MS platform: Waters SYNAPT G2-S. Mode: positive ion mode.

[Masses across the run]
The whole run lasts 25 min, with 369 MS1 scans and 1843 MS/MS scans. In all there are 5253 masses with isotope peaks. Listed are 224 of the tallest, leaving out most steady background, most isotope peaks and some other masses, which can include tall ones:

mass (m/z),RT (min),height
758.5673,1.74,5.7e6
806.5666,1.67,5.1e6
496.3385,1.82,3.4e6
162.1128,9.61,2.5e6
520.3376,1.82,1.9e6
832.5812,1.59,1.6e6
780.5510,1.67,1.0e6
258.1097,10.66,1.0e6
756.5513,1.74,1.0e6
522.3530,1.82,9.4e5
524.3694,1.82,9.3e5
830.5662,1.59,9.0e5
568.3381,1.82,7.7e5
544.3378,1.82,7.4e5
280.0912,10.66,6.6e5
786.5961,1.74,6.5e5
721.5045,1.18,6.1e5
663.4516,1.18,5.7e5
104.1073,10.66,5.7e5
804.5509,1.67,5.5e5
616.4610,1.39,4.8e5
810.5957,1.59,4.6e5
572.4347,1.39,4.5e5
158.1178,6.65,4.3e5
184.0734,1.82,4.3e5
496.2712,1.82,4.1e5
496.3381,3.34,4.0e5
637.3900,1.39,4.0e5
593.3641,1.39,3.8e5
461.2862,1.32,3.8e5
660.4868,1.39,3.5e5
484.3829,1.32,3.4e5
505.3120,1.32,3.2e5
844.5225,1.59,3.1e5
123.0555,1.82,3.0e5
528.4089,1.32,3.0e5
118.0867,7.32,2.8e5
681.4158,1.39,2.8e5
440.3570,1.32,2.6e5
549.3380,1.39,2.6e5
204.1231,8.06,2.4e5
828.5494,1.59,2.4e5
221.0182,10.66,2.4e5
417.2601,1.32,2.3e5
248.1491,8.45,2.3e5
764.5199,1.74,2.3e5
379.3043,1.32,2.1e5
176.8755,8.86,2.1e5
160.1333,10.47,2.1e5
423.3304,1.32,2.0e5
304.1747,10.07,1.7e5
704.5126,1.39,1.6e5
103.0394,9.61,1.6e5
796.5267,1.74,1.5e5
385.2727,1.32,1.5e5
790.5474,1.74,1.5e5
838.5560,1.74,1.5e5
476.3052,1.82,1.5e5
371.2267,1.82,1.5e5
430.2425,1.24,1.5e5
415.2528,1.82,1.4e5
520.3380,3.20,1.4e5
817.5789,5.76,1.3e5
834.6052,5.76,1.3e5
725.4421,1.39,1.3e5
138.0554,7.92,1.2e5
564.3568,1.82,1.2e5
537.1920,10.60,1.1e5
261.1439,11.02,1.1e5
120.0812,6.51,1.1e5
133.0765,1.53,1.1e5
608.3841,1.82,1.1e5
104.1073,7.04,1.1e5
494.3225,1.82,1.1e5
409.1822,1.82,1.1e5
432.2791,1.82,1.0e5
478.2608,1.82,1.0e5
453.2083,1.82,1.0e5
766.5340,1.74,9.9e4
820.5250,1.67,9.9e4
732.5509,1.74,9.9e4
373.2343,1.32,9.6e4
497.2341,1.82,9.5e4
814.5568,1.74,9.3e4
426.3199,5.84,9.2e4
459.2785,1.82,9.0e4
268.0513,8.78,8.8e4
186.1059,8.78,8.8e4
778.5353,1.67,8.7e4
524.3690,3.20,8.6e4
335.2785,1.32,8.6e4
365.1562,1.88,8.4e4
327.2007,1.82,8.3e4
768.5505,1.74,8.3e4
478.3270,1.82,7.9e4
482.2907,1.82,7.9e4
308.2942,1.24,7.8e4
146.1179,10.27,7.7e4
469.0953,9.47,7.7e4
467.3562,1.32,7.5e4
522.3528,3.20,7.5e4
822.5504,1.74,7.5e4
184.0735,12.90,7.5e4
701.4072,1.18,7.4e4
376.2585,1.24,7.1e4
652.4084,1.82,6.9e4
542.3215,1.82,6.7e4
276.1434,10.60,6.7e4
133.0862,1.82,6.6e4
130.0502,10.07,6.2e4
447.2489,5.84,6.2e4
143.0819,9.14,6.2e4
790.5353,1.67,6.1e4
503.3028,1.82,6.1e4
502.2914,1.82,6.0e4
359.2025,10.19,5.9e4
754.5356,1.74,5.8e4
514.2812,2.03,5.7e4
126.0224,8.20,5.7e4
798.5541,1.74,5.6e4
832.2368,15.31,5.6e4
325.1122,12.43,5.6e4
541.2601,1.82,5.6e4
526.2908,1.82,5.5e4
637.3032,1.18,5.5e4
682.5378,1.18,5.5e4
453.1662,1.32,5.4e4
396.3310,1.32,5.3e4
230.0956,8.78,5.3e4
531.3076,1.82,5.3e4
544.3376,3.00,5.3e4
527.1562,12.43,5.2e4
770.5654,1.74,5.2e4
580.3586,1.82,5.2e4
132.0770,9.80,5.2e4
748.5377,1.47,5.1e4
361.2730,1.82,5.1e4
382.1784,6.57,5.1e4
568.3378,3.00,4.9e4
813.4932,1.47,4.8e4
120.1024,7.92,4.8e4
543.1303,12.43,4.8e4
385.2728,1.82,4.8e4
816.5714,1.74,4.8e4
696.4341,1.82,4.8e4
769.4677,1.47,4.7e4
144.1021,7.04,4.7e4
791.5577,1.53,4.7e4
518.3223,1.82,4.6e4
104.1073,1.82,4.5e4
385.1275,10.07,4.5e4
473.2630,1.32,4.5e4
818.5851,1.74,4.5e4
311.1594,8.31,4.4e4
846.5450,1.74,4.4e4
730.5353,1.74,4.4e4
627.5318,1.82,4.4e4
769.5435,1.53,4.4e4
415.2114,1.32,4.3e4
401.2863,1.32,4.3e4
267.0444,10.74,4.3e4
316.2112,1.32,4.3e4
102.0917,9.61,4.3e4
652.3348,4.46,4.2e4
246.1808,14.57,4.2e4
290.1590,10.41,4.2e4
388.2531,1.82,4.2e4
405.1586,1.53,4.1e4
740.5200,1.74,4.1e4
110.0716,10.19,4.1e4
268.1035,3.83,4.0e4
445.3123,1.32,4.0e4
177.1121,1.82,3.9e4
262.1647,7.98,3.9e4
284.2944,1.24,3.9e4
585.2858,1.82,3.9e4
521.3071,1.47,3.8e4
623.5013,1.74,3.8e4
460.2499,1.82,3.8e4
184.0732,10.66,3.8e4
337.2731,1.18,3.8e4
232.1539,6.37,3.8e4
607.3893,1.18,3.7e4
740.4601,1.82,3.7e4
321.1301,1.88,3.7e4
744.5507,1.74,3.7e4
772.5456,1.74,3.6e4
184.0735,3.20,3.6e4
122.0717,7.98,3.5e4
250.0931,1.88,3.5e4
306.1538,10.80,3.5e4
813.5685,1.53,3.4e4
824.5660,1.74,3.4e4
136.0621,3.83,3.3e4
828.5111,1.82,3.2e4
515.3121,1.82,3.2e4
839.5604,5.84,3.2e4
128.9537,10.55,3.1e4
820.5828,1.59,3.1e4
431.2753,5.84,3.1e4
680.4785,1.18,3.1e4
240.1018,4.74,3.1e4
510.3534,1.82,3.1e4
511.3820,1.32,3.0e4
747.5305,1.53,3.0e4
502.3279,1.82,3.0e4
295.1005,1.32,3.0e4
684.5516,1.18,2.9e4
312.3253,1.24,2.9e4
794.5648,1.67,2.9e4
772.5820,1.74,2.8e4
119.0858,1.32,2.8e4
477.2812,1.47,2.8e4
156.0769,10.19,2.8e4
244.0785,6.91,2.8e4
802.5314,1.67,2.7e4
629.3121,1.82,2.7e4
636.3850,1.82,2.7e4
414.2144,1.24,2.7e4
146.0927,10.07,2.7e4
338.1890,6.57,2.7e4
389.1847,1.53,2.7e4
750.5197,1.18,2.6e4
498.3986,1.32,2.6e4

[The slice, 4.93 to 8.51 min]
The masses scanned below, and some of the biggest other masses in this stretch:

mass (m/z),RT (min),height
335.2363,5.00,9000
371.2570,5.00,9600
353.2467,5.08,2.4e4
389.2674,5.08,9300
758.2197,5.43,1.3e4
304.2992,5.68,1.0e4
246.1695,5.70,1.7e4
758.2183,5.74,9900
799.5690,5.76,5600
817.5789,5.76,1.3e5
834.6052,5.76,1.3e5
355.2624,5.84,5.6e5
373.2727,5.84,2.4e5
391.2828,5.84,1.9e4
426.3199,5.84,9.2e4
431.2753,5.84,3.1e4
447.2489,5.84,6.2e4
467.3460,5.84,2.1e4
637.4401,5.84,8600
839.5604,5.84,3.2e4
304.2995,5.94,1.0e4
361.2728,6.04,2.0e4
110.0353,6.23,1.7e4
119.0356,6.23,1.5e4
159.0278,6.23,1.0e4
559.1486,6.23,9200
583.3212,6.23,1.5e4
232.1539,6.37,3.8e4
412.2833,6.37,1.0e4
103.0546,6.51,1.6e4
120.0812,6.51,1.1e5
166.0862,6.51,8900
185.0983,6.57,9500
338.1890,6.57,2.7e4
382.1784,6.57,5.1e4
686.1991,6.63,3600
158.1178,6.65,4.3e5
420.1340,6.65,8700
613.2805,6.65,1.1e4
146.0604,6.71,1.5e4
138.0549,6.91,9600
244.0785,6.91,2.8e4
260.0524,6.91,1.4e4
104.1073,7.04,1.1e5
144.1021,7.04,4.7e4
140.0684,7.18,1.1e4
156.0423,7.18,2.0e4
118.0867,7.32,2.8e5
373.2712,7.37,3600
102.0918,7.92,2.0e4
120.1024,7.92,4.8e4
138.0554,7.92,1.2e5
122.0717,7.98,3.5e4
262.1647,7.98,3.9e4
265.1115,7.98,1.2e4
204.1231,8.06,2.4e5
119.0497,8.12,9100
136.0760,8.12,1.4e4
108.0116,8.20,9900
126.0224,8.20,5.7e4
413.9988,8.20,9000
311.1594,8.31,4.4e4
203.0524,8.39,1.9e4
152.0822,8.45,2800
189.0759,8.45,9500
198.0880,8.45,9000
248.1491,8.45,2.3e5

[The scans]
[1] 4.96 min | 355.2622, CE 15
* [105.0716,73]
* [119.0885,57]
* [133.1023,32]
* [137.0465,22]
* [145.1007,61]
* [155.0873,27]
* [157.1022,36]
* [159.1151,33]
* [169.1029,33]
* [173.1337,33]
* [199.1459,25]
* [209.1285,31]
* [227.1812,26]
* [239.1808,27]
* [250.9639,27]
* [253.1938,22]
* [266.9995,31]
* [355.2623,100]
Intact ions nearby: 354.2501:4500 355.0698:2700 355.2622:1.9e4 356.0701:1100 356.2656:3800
The ion is C24H35O2+. This scan alone may not settle the call. Some main peaks are unassigned, so the spectrum may be mixed.

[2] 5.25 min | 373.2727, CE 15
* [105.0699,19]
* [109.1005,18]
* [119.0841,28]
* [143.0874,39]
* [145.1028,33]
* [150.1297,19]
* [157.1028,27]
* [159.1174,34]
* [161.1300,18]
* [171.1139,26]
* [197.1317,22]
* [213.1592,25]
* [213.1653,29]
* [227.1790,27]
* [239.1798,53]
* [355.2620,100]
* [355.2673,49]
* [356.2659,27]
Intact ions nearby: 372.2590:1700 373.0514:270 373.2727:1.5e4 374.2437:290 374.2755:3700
The ion is C24H37O3+.

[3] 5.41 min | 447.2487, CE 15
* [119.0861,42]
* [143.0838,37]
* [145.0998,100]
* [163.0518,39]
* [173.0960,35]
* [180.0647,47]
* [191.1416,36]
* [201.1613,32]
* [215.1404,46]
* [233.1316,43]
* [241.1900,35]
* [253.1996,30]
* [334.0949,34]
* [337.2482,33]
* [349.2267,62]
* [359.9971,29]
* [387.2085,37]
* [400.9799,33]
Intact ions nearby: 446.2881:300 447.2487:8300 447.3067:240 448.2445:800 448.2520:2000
Ion formula probably C24H40KO5+. This scan alone may not settle the call.

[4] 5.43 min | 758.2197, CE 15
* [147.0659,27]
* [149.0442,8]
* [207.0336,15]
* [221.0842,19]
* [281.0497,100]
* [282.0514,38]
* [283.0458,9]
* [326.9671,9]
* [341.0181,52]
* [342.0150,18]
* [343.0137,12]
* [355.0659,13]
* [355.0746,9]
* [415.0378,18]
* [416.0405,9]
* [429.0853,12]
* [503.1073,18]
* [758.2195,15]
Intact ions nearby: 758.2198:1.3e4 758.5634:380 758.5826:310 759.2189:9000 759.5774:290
Reads as siloxane background ion.

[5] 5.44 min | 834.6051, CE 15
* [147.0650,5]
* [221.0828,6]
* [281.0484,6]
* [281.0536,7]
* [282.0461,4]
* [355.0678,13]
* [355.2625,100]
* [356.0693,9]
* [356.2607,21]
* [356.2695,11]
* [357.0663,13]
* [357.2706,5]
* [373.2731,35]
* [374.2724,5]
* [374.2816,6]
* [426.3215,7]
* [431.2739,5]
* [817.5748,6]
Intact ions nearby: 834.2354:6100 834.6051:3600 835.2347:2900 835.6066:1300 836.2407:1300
[2M+NH4]+ of C24H40O5; probably cholic acid, CC(CCC(=O)O)C1CCC2C3C(O)CC4CC(O)CCC4(C)C3CC(O)C12C or a near isomer. Another ion of the same compound would help confirm this. The spectrum may be mixed.
Peak formulas, by exact mass:
- 431.2739 = C33H35+
- 426.3215 = C24H44NO5+
- 373.2731 = C24H37O3+
- 355.2625 = C24H35O2+
- 282.0461 = C8H12NO10+
- 147.0650 = C6H11O4+

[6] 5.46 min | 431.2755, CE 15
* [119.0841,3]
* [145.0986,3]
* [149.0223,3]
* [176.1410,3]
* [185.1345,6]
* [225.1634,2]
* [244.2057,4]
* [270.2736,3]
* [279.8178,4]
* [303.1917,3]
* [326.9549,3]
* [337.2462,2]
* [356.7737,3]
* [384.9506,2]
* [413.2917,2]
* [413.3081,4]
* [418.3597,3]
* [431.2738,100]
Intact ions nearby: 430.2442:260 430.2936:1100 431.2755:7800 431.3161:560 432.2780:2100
Elutes with scan 3, and together they fit one molecule, C24H40O5, as [M+K]+ there and [M+Na]+ here. Without that clue: No confident match or formula.

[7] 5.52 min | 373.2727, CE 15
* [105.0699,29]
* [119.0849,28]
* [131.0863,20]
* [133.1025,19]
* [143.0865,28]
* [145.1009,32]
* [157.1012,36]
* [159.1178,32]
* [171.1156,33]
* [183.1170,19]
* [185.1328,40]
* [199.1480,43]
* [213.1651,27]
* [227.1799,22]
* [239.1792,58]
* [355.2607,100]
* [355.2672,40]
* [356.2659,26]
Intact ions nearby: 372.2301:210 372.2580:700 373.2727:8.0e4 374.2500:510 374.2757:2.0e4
Elutes with scan 5, and together they fit one molecule, C24H40O5, as [2M+NH4]+ there and [M+H-2H2O]+ here. [M+H-2H2O]+ of C24H40O5; best candidate, uncertain: cholic acid, CC(CCC(=O)O)C1CCC2C3C(O)CC4CC(O)CCC4(C)C3CC(O)C12C. Likely class: Steroids and steroid derivatives.
Peak formulas, by exact mass:
- 239.1792 = C18H23+
- 227.1799 = C17H23+
- 199.1480 = C15H19+
- 185.1328 = C14H17+
- 183.1170 = C14H15+
- 159.1178 = C12H15+
- 157.1012 = C12H13+
- 145.1009 = C11H13+
- 143.0865 = C11H11+
- 131.0863 = C10H11+
- 119.0849 = C9H11+
- 105.0699 = C8H9+
Chance of each structure for C24H40O5 [M+H-2H2O]+:
- cholic acid, CC(CCC(=O)O)C1CCC2C3C(O)CC4CC(O)CCC4(C)C3CC(O)C12C (69%)
- CC(CCC(=O)O)C1CC2C3C(O)CC4CC(O)CCC4(C)C3CC(O)C2(C)C1 (3%)
- avicholic acid, CC(CCC(=O)O)C1C(O)CC2C3C(O)CC4CC(O)CCC4(C)C3CCC21C (3%)
- something else (25%)

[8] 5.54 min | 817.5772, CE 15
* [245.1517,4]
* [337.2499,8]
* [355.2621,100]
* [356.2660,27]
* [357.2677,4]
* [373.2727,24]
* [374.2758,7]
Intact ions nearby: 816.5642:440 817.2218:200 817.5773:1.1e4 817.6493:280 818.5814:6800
Appears at about the same time as scan 5, and the two masses fit one molecule, C24H40O5, as [2M+NH4]+ there and [2M+H]+ here. That would make the ion C48H81O10+.

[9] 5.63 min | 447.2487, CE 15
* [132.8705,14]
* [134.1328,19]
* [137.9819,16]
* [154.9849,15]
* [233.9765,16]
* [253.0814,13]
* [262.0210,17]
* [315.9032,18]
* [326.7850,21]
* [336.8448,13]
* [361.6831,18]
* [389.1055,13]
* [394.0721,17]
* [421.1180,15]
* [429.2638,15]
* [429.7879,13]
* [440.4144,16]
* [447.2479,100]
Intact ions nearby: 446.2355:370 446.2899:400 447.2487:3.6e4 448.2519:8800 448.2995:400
Ion formula probably C24H40KO5+. This scan alone may not settle the call. Some main peaks are unassigned, so the spectrum may be mixed.

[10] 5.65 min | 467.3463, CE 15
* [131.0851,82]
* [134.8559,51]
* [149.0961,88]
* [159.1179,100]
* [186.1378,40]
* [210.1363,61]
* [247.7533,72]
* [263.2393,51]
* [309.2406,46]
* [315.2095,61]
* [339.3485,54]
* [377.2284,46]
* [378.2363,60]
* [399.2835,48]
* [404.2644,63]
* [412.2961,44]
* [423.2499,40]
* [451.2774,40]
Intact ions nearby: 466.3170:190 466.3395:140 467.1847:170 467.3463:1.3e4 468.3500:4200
Ion formula probably C26H47N2O5+. Another ion of the same compound would help confirm this.

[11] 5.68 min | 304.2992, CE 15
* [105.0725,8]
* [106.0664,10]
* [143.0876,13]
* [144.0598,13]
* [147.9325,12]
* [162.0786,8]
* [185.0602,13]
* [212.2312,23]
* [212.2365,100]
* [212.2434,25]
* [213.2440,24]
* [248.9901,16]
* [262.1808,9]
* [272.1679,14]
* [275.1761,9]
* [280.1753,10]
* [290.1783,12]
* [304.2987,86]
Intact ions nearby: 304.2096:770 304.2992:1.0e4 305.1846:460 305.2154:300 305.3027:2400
No confident match or formula.

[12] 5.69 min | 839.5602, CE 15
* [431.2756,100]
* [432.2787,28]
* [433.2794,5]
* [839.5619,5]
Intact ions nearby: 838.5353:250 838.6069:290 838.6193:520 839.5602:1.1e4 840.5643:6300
This mass peaks at the same time as that of scan 5, and the two masses fit one molecule, C24H40O5, as [2M+NH4]+ there and [2M+Na]+ here. That would make the ion C48H80NaO10+.

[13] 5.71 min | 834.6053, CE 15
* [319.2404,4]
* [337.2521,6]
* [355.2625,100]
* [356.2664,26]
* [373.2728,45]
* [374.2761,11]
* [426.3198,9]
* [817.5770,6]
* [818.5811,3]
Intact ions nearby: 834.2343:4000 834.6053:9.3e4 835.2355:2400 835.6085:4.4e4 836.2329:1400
The ion is C48H84NO10+. Likely class: Steroids and steroid derivatives.
Peak formulas, by exact mass:
- 373.2728 = C24H37O3+
- 355.2625 = C24H35O2+
- 337.2521 = C24H33O+

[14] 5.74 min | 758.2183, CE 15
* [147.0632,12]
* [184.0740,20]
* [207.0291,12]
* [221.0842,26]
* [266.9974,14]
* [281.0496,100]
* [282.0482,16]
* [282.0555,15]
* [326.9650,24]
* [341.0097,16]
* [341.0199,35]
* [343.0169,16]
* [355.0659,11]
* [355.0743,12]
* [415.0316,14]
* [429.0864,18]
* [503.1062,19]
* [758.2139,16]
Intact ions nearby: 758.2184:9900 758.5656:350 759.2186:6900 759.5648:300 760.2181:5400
Reads as siloxane background ion.

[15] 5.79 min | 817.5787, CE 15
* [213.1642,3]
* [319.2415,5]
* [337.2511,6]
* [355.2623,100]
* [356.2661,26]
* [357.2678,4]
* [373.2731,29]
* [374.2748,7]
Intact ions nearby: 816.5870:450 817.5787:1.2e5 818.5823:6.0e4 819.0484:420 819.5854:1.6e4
This mass peaks at the same time as that of scan 5, and together they fit one molecule, C24H40O5, as [2M+NH4]+ there and [2M+H]+ here. So this ion is probably C48H81O10+.
Peak formulas, by exact mass:
- 373.2731 = C24H37O3+
- 355.2623 = C24H35O2+
- 319.2415 = C24H31+

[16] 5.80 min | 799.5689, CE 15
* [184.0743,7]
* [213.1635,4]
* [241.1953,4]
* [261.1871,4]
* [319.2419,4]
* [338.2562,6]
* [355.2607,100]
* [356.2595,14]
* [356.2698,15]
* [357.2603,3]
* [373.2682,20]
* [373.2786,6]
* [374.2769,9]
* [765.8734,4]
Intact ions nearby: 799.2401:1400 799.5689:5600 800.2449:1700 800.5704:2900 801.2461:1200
Comes out with scan 13, and the two masses fit one molecule, C48H80O10, as [M+NH4]+ there and [M+H-H2O]+ here. That would make the ion C48H79O9+.

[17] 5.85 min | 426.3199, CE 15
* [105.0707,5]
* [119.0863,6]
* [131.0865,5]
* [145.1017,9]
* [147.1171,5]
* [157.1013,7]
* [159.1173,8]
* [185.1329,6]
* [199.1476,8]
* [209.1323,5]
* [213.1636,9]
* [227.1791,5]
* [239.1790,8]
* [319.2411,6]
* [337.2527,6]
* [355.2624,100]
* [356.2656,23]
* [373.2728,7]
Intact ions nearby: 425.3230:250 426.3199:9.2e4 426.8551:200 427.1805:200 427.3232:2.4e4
This mass peaks at the same time as that of scan 5, and the two masses fit one molecule, C24H40O5, as [2M+NH4]+ there and [M+NH4]+ here. [M+NH4]+ of C24H40O5. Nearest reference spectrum cholic acid, CC(CCC(=O)O)C1CCC2C3C(O)CC4CC(O)CCC4(C)C3CC(O)C12C; the fit is partial, so an isomer is as likely. (Steroids and steroid derivatives).
Peak formulas, by exact mass:
- 373.2728 = C24H37O3+
- 355.2624 = C24H35O2+
- 337.2527 = C24H33O+
- 227.1791 = C17H23+
- 213.1636 = C16H21+
- 209.1323 = C16H17+
- 199.1476 = C15H19+
- 185.1329 = C14H17+
- 159.1173 = C12H15+
- 157.1013 = C12H13+
- 147.1171 = C11H15+
- 145.1017 = C11H13+
- 131.0865 = C10H11+
- 119.0863 = C9H11+
- 105.0707 = C8H9+

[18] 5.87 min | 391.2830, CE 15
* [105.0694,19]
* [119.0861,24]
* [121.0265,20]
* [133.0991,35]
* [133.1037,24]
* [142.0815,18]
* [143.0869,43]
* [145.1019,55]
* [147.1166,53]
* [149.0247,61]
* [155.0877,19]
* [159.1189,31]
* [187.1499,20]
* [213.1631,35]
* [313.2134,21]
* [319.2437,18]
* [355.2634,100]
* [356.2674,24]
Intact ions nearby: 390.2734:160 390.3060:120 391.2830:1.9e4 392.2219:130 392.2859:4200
This mass peaks at the same time as that of scan 5, and the two masses fit one molecule, C24H40O5, as [2M+NH4]+ there and [M+H-H2O]+ here. That would make the ion C24H39O4+.

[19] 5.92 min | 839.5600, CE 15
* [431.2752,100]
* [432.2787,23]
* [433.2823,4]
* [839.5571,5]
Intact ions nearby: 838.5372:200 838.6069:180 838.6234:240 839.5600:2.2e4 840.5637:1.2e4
This mass peaks at the same time as that of scan 5, and the two masses fit one molecule, C24H40O5, as [2M+NH4]+ there and [2M+Na]+ here. The ion is then C48H80NaO10+.

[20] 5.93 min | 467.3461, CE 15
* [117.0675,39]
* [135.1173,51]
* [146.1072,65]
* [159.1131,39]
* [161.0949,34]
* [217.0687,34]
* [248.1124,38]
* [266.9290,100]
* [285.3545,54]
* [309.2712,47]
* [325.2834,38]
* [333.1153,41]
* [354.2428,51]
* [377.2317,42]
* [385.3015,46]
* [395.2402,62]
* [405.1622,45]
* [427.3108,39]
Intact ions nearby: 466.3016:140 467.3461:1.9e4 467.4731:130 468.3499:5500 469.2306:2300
The ion is C26H47N2O5+. Another ion of the same compound would help confirm this. Some main peaks are unassigned, so the spectrum may be mixed.

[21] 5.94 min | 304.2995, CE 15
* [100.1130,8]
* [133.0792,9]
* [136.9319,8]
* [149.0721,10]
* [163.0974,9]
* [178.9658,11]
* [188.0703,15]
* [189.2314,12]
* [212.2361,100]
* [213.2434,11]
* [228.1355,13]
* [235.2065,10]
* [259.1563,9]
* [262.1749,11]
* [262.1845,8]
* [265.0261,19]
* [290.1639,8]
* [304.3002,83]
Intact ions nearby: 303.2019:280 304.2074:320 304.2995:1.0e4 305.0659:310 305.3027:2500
The ion is C21H38N+. This scan alone may not settle the call.

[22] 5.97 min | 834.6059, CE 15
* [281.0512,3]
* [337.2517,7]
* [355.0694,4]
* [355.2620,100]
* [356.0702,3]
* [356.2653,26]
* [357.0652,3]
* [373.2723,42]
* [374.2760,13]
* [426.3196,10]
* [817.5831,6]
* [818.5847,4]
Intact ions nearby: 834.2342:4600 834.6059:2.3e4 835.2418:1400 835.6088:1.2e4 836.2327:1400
The ion is C48H84NO10+.

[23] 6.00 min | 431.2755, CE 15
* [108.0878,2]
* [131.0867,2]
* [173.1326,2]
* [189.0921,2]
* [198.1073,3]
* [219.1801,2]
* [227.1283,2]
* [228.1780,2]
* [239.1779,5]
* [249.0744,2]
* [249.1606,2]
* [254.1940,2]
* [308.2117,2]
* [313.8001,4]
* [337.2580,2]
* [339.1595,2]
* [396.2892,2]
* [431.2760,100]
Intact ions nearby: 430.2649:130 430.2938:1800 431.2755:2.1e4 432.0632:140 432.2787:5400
This mass peaks at the same time as that of scan 3, and the two masses fit one molecule, C24H40O5, as [M+K]+ there and [M+Na]+ here. So this ion is probably C24H40NaO5+.

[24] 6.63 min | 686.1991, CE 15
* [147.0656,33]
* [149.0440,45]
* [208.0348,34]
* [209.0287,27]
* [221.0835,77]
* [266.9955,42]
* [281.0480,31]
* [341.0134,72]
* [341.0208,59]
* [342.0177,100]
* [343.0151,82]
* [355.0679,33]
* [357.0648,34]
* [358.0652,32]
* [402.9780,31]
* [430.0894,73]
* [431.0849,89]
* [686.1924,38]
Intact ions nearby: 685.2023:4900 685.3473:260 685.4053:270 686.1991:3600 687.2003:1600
Fragments with one fitting formula: 147.0656 C6H11O4+.

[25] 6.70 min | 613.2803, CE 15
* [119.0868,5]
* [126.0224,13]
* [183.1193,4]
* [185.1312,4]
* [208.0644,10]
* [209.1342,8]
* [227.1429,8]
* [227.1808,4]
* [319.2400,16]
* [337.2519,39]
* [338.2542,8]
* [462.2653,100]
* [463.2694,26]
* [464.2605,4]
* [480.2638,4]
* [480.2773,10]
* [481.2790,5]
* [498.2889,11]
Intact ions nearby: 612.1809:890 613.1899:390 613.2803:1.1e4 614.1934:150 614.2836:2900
[M+NH4]+ of C26H45NO10S2; a weak lead is 3-Sulfocholyltaurine, CC(CCC(=O)NCCS(=O)(=O)O)C1CCC2C3C(O)CC4CC(OS(=O)(=O)O)CCC4(C)C3CC(O)C12C or something close to it. Likely class: Steroids and steroid derivatives.
Peak formulas, by exact mass:
- 480.2638 = C22H42NO8S+
- 227.1429 = C16H19O+
- 208.0644 = C7H14NO4S+
- 183.1193 = C11H19S+
- 126.0224 = C2H8NO3S+
Chance of each structure for C26H45NO10S2 [M+NH4]+:
- 3-Sulfocholyltaurine, CC(CCC(=O)NCCS(=O)(=O)O)C1CCC2C3C(O)CC4CC(OS(=O)(=O)O)CCC4(C)C3CC(O)C12C (28%)
- CC(CCC(=O)NCCS(=O)(=O)O)C1CCC2C3C(OS(=O)(=O)O)CC4CC(O)CCC4(C)C3CC(O)C12C (14%)
- CC(CCC(=O)NCCS(=O)(=O)O)C1CCC2C3C(O)CC4CC(O)CCC4(C)C3CC(OS(=O)(=O)O)C12C (in silico) (3%)
- something else (55%)

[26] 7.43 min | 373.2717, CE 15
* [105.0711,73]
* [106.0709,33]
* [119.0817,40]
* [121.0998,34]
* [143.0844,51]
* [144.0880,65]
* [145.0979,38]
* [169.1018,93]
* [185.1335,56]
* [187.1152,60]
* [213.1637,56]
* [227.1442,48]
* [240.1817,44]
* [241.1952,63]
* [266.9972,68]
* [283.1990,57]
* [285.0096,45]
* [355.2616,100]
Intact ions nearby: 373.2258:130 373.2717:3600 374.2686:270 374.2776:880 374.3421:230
Ion formula probably C24H37O3+. Another ion of the same compound would help confirm this. Some main peaks are unassigned, so the spectrum may be mixed.

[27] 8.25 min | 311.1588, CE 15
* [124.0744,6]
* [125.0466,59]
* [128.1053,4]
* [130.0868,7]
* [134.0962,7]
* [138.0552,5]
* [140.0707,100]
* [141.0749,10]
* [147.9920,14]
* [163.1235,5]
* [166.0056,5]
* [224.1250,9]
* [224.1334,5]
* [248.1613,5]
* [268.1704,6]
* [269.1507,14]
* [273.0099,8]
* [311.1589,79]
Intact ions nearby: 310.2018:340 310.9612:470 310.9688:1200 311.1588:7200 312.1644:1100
Likely formula C15H22N2O5 ([M+H]+, ion C15H23N2O5+). Likely class: Carboxylic acids and derivatives.
Peak formulas, by exact mass:
- 311.1589 = C15H23N2O5+ precursor
- 163.1235 = C10H15N2+
- 140.0707 = C7H10NO2+
- 138.0552 = C7H8NO2+
- 134.0962 = C9H12N+
- 130.0868 = C6H12NO2+
- 125.0466 = C6H7NO2+•

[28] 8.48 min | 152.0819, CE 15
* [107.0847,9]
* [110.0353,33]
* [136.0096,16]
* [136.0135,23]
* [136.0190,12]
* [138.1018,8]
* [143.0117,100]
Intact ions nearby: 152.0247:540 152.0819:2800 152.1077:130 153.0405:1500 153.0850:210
Neutral losses: C3H6 to 110.0353. Fragments with one fitting formula: 110.0353 C4H4N3O+.

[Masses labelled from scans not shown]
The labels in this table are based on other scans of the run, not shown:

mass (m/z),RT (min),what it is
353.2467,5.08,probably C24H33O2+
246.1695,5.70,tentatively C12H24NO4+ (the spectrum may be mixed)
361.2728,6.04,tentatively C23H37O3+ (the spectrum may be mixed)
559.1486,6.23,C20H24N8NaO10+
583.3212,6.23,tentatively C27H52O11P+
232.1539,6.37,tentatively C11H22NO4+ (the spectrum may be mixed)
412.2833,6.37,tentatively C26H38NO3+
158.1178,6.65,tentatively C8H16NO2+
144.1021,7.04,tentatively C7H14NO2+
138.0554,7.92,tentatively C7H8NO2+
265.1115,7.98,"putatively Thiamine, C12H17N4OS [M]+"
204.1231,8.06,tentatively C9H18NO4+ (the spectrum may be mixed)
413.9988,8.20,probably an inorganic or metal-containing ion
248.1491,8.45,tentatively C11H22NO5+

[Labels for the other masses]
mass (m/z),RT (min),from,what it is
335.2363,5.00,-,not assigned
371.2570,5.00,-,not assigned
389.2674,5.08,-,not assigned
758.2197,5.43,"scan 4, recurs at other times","probably a siloxane background ion (perhaps background, or a peak's tail)"
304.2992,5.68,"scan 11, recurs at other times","not assigned (perhaps background, or a peak's tail)"
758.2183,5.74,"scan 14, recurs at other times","probably a siloxane background ion (perhaps background, or a peak's tail)"
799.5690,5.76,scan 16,probably C48H79O9+
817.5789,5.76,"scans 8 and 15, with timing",probably [2M+H]+ of the molecule that gives 834.6052 (likely cholic acid or an isomer)
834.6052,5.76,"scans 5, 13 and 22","likely cholic acid or an isomer, C24H40O5 [2M+NH4]+ (the spectrum may be mixed)"
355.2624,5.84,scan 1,probably C24H35O2+ (the spectrum may be mixed)
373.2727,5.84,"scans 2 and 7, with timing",probably [M+H-2H2O]+ of the molecule that gives 834.6052 (likely cholic acid or an isomer)
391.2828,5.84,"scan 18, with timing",probably [M+H-H2O]+ of the molecule that gives 834.6052 (likely cholic acid or an isomer)
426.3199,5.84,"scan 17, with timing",probably [M+NH4]+ of the molecule that gives 834.6052 (likely cholic acid or an isomer)
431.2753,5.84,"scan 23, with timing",probably [M+Na]+ of the molecule that gives 447.2489 (tentatively C24H40O5)
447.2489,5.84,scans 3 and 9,"tentatively C24H40KO5+, which with 431.2753 fits [M+K]+ of C24H40O5"
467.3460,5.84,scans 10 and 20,tentatively C26H47N2O5+
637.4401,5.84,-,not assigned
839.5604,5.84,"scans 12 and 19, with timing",probably [2M+Na]+ of the molecule that gives 834.6052 (likely cholic acid or an isomer)
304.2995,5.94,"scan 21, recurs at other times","probably C21H38N+ (perhaps background, or a peak's tail)"
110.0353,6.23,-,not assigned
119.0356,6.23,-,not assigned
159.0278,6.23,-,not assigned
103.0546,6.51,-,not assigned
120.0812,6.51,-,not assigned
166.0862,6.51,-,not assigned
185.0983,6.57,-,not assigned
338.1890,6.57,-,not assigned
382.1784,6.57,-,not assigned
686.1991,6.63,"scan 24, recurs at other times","not assigned (perhaps background, or a peak's tail)"
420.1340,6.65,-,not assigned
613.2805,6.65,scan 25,"tentatively 3-Sulfocholyltaurine or an isomer, C26H45NO10S2 [M+NH4]+"
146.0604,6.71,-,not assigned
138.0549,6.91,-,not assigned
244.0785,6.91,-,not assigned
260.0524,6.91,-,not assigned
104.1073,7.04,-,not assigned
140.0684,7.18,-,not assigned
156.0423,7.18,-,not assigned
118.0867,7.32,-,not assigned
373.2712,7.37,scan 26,tentatively C24H37O3+ (the spectrum may be mixed)
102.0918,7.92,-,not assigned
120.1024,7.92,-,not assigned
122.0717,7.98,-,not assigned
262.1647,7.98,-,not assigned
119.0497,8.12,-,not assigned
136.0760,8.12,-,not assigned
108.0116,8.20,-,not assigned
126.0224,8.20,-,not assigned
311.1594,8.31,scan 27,probably C15H22N2O5 [M+H]+
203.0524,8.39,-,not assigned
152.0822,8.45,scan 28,not assigned
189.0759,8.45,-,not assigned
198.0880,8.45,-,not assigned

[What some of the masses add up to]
- At 5.76 min, 6 masses probably come from one molecule, likely cholic acid or an isomer (C24H40O5): 834.6052 [2M+NH4]+, 426.3199 [M+NH4]+, 391.2828 [M+H-H2O]+, 373.2727 [M+H-2H2O]+, 817.5789 [2M+H]+ and 839.5604 [2M+Na]+.
- At 5.84 min, 2 masses probably come from one molecule, C24H40O5: 447.2489 [M+K]+ and 431.2753 [M+Na]+.